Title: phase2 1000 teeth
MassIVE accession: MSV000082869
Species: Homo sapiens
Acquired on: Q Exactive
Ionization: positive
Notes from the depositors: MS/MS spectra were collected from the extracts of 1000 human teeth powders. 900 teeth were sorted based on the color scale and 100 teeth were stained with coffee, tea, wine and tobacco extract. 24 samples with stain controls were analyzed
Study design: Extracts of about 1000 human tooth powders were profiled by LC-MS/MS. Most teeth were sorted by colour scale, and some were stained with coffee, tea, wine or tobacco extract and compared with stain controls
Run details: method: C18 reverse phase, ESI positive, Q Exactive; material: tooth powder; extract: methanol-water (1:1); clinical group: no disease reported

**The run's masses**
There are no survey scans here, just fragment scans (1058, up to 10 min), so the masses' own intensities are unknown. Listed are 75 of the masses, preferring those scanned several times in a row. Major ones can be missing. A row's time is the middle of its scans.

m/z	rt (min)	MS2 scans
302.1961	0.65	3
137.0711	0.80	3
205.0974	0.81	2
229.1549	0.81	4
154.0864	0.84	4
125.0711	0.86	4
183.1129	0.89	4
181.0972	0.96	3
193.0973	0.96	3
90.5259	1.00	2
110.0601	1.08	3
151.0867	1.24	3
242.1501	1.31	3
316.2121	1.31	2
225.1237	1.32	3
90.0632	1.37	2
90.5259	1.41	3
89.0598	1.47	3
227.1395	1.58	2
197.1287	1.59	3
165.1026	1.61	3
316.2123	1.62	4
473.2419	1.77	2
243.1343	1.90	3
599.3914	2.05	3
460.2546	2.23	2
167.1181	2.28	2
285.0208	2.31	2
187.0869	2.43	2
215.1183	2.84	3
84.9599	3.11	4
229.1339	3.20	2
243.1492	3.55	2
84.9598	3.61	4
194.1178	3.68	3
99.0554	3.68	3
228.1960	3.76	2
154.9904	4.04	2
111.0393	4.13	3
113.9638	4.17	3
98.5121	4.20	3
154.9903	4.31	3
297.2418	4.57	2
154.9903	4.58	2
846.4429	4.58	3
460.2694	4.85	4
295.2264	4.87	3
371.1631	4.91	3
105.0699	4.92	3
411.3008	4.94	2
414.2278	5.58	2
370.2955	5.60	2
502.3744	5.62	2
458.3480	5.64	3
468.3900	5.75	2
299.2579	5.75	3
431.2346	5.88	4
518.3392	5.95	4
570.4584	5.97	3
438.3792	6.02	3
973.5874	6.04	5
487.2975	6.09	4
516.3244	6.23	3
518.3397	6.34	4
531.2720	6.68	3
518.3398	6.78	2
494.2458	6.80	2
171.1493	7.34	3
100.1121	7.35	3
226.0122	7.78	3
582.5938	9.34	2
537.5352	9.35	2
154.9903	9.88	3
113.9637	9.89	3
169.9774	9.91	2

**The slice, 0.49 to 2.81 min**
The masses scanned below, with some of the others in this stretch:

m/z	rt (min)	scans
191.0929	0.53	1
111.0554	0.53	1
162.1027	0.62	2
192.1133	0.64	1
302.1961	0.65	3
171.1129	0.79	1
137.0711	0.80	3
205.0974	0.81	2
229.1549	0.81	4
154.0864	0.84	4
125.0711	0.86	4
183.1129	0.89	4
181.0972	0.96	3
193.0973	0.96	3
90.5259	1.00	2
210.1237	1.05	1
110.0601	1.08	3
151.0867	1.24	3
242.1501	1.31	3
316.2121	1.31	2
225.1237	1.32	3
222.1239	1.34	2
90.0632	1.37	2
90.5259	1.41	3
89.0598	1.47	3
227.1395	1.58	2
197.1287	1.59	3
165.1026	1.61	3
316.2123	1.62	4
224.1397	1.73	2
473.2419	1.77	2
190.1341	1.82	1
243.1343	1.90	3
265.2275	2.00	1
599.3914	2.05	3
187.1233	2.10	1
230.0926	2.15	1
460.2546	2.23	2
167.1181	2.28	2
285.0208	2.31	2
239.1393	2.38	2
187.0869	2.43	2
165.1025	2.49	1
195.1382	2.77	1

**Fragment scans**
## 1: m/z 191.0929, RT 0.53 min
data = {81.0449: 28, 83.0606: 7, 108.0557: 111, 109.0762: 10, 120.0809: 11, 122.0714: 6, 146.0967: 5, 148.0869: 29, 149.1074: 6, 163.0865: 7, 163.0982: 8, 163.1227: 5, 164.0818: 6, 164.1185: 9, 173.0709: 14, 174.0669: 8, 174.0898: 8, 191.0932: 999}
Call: C9H11N4O+; most likely C9H10N4O as [M+H]+. No structure assigned. (p = 0.93).
Peak assignments: m/z 191.0932 C9H11N4O+ (precursor); m/z 174.0669 C9H8N3O+; m/z 164.0818 C8H10N3O+; m/z 163.0982 C8H11N4+; m/z 148.0869 C8H10N3+; m/z 122.0714 C6H8N3+; m/z 120.0809 C8H10N+; m/z 109.0762 C6H9N2+; m/z 108.0557 C5H6N3+; m/z 83.0606 C4H7N2+; m/z 81.0449 C4H5N2+

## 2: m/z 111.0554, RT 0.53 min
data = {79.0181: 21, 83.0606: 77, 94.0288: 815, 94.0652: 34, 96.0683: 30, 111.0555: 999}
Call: The ion is C5H7N2O+. (p = 1.00).
Peak assignments: m/z 111.0555 C5H7N2O+ (precursor); m/z 94.0288 C5H4NO+; m/z 83.0606 C4H7N2+

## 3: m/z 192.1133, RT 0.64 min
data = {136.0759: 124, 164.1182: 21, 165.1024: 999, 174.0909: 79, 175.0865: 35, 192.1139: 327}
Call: The ion is C10H14N3O+. (p = 0.98).
Peak assignments: m/z 192.1139 C10H14N3O+ (precursor); m/z 165.1024 C9H13N2O+; m/z 136.0759 C8H10NO+

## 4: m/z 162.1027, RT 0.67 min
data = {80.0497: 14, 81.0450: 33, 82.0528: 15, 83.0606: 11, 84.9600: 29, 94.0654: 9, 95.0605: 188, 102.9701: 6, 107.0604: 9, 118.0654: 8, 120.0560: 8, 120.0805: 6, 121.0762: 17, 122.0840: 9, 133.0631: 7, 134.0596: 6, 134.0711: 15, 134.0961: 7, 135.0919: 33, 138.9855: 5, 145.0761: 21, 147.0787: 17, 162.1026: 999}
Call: The ion is C9H12N3+. (p = 0.99).
Peak assignments: m/z 162.1026 C9H12N3+ (precursor); m/z 145.0761 C9H9N2+; m/z 135.0919 C8H11N2+; m/z 134.0711 C7H8N3+; m/z 121.0762 C7H9N2+; m/z 120.0560 C6H6N3+; m/z 118.0654 C8H8N+; m/z 107.0604 C6H7N2+; m/z 95.0605 C5H7N2+; m/z 94.0654 C6H8N+; m/z 83.0606 C4H7N2+; m/z 81.0450 C4H5N2+; m/z 80.0497 C5H6N+

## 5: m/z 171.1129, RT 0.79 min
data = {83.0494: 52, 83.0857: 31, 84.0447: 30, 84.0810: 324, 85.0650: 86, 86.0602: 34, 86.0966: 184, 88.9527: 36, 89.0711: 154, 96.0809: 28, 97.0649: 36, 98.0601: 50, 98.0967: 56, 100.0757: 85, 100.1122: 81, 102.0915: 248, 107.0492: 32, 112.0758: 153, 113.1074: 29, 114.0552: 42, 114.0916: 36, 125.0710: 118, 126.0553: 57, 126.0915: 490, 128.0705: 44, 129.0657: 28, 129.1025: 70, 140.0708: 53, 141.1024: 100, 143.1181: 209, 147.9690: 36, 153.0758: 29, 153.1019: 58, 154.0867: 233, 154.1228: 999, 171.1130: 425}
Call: The ion is C8H15N2O2+. (p = 0.99).
Peak assignments: m/z 171.1130 C8H15N2O2+ (precursor); m/z 154.0867 C8H12NO2+; m/z 153.1019 C8H13N2O+; m/z 143.1181 C7H15N2O+; m/z 141.1024 C7H13N2O+; m/z 140.0708 C7H10NO2+; m/z 129.1025 C6H13N2O+; m/z 128.0705 C6H10NO2+; m/z 126.0915 C7H12NO+; m/z 126.0553 C6H8NO2+; m/z 125.0710 C6H9N2O+; m/z 114.0552 C5H8NO2+; m/z 112.0758 C6H10NO+; m/z 102.0915 C5H12NO+; m/z 100.1122 C6H14N+; m/z 100.0757 C5H10NO+; m/z 98.0967 C6H12N+; m/z 98.0601 C5H8NO+; m/z 89.0711 C3H9N2O+; m/z 86.0966 C5H12N+; m/z 85.0650 C5H9O+; m/z 84.0810 C5H10N+; m/z 83.0494 C5H7O+

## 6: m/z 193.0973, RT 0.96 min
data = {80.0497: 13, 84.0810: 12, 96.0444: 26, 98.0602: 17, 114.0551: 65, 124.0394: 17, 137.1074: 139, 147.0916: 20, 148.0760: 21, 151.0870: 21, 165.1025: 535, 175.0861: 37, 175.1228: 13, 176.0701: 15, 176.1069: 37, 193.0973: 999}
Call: The ion is C10H13N2O2+. (p = 0.98).
Peak assignments: m/z 193.0973 C10H13N2O2+ (precursor); m/z 175.0861 C10H11N2O+; m/z 165.1025 C9H13N2O+; m/z 137.1074 C8H13N2+; m/z 114.0551 C5H8NO2+; m/z 96.0444 C5H6NO+

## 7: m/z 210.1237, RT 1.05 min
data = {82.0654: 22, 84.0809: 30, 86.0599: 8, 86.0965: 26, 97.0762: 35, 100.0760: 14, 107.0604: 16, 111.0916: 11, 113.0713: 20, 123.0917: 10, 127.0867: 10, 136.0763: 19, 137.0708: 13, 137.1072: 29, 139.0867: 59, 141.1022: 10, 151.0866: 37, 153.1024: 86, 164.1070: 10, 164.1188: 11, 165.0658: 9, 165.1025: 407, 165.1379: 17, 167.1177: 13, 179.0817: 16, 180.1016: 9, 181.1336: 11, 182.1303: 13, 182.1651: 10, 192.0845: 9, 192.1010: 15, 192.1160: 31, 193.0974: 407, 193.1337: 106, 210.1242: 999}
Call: The ion is C10H16N3O2+. (p = 0.99).
Peak assignments: m/z 210.1242 C10H16N3O2+ (precursor); m/z 193.0974 C10H13N2O2+; m/z 165.1025 C9H13N2O+; m/z 153.1024 C8H13N2O+; m/z 151.0866 C8H11N2O+; m/z 139.0867 C7H11N2O+; m/z 137.1072 C8H13N2+; m/z 136.0763 C8H10NO+; m/z 113.0713 C5H9N2O+; m/z 97.0762 C5H9N2+; m/z 86.0965 C5H12N+; m/z 84.0809 C5H10N+; m/z 82.0654 C5H8N+

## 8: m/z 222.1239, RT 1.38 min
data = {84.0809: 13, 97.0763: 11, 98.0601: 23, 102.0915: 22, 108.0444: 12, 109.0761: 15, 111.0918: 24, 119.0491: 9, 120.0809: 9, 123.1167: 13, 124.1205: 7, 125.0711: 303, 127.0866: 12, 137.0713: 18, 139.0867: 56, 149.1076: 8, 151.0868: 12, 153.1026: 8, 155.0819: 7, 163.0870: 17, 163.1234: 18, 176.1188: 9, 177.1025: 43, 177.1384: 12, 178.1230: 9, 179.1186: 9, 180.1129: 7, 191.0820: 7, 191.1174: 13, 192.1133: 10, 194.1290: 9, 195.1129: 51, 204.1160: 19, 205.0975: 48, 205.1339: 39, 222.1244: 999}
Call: The ion is C11H16N3O2+. (p = 0.99).
Peak assignments: m/z 222.1244 C11H16N3O2+ (precursor); m/z 205.0975 C11H13N2O2+; m/z 195.1129 C10H15N2O2+; m/z 177.1025 C10H13N2O+; m/z 163.1234 C10H15N2+; m/z 163.0870 C9H11N2O+; m/z 139.0867 C7H11N2O+; m/z 137.0713 C7H9N2O+; m/z 127.0866 C6H11N2O+; m/z 125.0711 C6H9N2O+; m/z 123.1167 C9H15+; m/z 111.0918 C6H11N2+; m/z 109.0761 C6H9N2+; m/z 102.0915 C5H12NO+; m/z 98.0601 C5H8NO+; m/z 84.0809 C5H10N+

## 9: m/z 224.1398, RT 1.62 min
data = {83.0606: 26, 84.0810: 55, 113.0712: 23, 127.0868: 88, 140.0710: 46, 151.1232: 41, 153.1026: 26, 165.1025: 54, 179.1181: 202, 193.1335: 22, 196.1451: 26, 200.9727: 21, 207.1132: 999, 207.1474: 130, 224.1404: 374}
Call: C11H18N3O2+; most likely C11H17N3O2 as [M+H]+. No structure assigned. (p = 0.78).
Peak assignments: m/z 224.1404 C11H18N3O2+ (precursor); m/z 207.1132 C11H15N2O2+; m/z 179.1181 C10H15N2O+; m/z 165.1025 C9H13N2O+; m/z 151.1232 C9H15N2+; m/z 140.0710 C7H10NO2+; m/z 127.0868 C6H11N2O+; m/z 84.0810 C5H10N+

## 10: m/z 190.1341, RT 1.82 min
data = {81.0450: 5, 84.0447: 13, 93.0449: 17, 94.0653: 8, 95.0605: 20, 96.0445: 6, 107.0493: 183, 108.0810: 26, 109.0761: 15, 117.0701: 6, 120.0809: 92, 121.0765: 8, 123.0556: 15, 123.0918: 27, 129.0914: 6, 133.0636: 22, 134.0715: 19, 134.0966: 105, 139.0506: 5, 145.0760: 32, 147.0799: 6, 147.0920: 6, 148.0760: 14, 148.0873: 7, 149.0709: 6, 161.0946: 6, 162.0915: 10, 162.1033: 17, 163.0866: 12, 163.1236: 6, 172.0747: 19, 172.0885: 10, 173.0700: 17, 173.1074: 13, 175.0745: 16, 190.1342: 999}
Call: The ion is C11H16N3+. (p = 0.94).
Peak assignments: m/z 190.1342 C11H16N3+ (precursor); m/z 173.1074 C11H13N2+; m/z 162.1033 C9H12N3+; m/z 148.0873 C8H10N3+; m/z 145.0760 C9H9N2+; m/z 134.0966 C9H12N+; m/z 134.0715 C7H8N3+; m/z 133.0636 C7H7N3+•; m/z 123.0918 C7H11N2+; m/z 121.0765 C7H9N2+; m/z 120.0809 C8H10N+; m/z 109.0761 C6H9N2+; m/z 108.0810 C7H10N+; m/z 95.0605 C5H7N2+; m/z 94.0653 C6H8N+; m/z 93.0449 C5H5N2+

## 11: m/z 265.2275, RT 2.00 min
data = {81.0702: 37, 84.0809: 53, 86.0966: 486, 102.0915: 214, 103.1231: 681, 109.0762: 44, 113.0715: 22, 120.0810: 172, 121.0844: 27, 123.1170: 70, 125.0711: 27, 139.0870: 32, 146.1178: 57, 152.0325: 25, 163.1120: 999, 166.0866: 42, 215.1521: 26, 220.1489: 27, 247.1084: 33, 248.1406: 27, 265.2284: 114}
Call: The ion is C16H29N2O+. (p = 0.97).
Peak assignments: m/z 265.2284 C16H29N2O+ (precursor); m/z 163.1120 C11H15O+; m/z 123.1170 C9H15+; m/z 120.0810 C8H10N+; m/z 109.0762 C6H9N2+; m/z 103.1231 C5H15N2+; m/z 102.0915 C5H12NO+; m/z 86.0966 C5H12N+; m/z 84.0809 C5H10N+

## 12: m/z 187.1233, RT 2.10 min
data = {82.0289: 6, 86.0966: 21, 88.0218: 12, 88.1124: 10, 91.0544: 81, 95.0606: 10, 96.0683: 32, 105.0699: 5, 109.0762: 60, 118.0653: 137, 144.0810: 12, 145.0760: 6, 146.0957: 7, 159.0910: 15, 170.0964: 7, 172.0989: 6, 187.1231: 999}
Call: The ion is C12H15N2+. (p = 0.99).
Peak assignments: m/z 187.1231 C12H15N2+ (precursor); m/z 170.0964 C12H12N+; m/z 159.0910 C10H11N2+; m/z 146.0957 C10H12N+; m/z 145.0760 C9H9N2+; m/z 144.0810 C10H10N+; m/z 118.0653 C8H8N+; m/z 109.0762 C6H9N2+; m/z 95.0606 C5H7N2+; m/z 91.0544 C7H7+

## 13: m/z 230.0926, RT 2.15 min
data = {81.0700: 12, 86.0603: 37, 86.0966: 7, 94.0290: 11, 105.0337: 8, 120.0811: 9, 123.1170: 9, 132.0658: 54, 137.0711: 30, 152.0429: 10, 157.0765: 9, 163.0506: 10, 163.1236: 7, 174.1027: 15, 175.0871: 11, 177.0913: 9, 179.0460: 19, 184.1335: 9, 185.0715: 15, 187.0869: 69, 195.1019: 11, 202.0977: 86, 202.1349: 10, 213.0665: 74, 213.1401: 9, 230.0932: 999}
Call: The ion is C12H12N3O2+. (p = 0.96).
Peak assignments: m/z 230.0932 C12H12N3O2+ (precursor); m/z 213.0665 C12H9N2O2+; m/z 202.0977 C11H12N3O+; m/z 187.0869 C11H11N2O+; m/z 185.0715 C11H9N2O+; m/z 175.0871 C10H11N2O+; m/z 174.1027 C10H12N3+; m/z 163.0506 C8H7N2O2+; m/z 157.0765 C10H9N2+; m/z 137.0711 C7H9N2O+; m/z 120.0811 C8H10N+; m/z 105.0337 C7H5O+; m/z 94.0290 C5H4NO+; m/z 86.0603 C4H8NO+; m/z 81.0700 C6H9+

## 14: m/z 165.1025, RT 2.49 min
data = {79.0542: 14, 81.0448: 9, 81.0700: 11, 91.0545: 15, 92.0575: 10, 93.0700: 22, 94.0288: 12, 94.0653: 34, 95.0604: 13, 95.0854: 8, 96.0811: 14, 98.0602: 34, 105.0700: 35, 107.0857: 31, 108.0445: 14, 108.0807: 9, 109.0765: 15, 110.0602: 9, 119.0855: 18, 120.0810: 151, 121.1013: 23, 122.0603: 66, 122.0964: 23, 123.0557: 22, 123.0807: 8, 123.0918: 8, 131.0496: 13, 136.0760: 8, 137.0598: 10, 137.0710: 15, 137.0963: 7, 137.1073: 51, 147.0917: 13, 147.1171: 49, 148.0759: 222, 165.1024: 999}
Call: The ion is C9H13N2O+. (p = 0.99).
Peak assignments: m/z 165.1024 C9H13N2O+ (precursor); m/z 148.0759 C9H10NO+; m/z 147.0917 C9H11N2+; m/z 137.1073 C8H13N2+; m/z 137.0710 C7H9N2O+; m/z 123.0557 C6H7N2O+; m/z 122.0964 C8H12N+; m/z 122.0603 C7H8NO+; m/z 120.0810 C8H10N+; m/z 110.0602 C6H8NO+; m/z 109.0765 C6H9N2+; m/z 108.0807 C7H10N+; m/z 108.0445 C6H6NO+; m/z 107.0857 C8H11+; m/z 105.0700 C8H9+; m/z 98.0602 C5H8NO+; m/z 96.0811 C6H10N+; m/z 95.0604 C5H7N2+; m/z 94.0653 C6H8N+; m/z 94.0288 C5H4NO+; m/z 93.0700 C7H9+; m/z 91.0545 C7H7+; m/z 81.0700 C6H9+; m/z 81.0448 C4H5N2+; m/z 79.0542 C6H7+

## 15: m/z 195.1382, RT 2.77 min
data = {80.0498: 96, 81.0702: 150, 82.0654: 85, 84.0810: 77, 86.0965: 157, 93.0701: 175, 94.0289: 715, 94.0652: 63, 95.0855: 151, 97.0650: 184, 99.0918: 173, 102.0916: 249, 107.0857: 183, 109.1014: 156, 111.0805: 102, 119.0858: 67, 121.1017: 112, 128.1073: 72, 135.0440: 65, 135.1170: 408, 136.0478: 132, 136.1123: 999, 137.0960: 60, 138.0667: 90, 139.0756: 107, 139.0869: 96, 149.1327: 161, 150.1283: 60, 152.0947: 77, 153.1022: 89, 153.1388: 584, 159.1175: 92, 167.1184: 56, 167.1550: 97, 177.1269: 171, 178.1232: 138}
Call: Mass differences fit H2O to 177.1269, CH2O2 to 149.1327, C4H8 to 139.0756, C2H4O2 to 135.1170. By mass alone: 167.1184 C9H15N2O+, 153.1388 C9H17N2+, 150.1283 C10H16N+, 149.1327 C11H17+, 139.0869 C7H11N2O+, 136.1123 C9H14N+, 135.1170 C10H15+, 128.1073 C7H14NO+, 121.1017 C9H13+, 119.0858 C9H11+, 109.1014 C8H13+, 107.0857 C8H11+, 97.0650 C6H9O+, 95.0855 C7H11+, 93.0701 C7H9+, 86.0965 C5H12N+, 81.0702 C6H9+. Possible markers: 86.0965 (leucine or isoleucine immonium). No formula scored well. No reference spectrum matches.

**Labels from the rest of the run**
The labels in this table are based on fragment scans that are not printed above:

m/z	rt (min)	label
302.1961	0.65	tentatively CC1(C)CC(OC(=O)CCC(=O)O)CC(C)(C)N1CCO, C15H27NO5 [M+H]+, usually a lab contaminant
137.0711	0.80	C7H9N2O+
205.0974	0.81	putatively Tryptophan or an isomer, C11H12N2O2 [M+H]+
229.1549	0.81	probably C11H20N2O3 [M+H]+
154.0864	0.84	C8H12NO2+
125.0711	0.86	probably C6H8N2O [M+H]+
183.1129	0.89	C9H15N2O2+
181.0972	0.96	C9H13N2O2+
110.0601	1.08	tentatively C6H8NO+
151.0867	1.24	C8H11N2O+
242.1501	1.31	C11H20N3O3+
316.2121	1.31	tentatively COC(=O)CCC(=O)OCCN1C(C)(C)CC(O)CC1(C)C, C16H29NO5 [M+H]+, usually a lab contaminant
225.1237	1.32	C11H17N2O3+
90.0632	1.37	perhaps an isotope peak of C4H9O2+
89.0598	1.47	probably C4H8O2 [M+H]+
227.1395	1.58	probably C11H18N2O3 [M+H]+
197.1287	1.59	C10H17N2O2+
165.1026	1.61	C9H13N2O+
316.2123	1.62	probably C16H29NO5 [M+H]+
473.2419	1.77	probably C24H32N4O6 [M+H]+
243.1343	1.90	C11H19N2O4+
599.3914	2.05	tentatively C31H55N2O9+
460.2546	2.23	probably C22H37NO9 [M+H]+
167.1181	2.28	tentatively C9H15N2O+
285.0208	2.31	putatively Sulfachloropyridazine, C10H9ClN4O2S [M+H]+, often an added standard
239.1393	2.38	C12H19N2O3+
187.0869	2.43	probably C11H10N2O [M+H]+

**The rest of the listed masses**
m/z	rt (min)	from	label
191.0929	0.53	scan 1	probably C9H10N4O [M+H]+
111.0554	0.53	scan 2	C5H7N2O+
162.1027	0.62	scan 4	C9H12N3+
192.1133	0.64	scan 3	C10H14N3O+
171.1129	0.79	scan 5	C8H15N2O2+
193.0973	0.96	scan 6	C10H13N2O2+
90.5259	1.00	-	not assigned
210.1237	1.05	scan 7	C10H16N3O2+
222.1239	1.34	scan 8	C11H16N3O2+
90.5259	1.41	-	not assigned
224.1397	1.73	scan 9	probably C11H17N3O2 [M+H]+
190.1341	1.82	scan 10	C11H16N3+
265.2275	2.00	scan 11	C16H29N2O+
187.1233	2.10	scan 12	C12H15N2+
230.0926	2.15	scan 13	C12H12N3O2+
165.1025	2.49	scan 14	C9H13N2O+
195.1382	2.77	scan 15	not assigned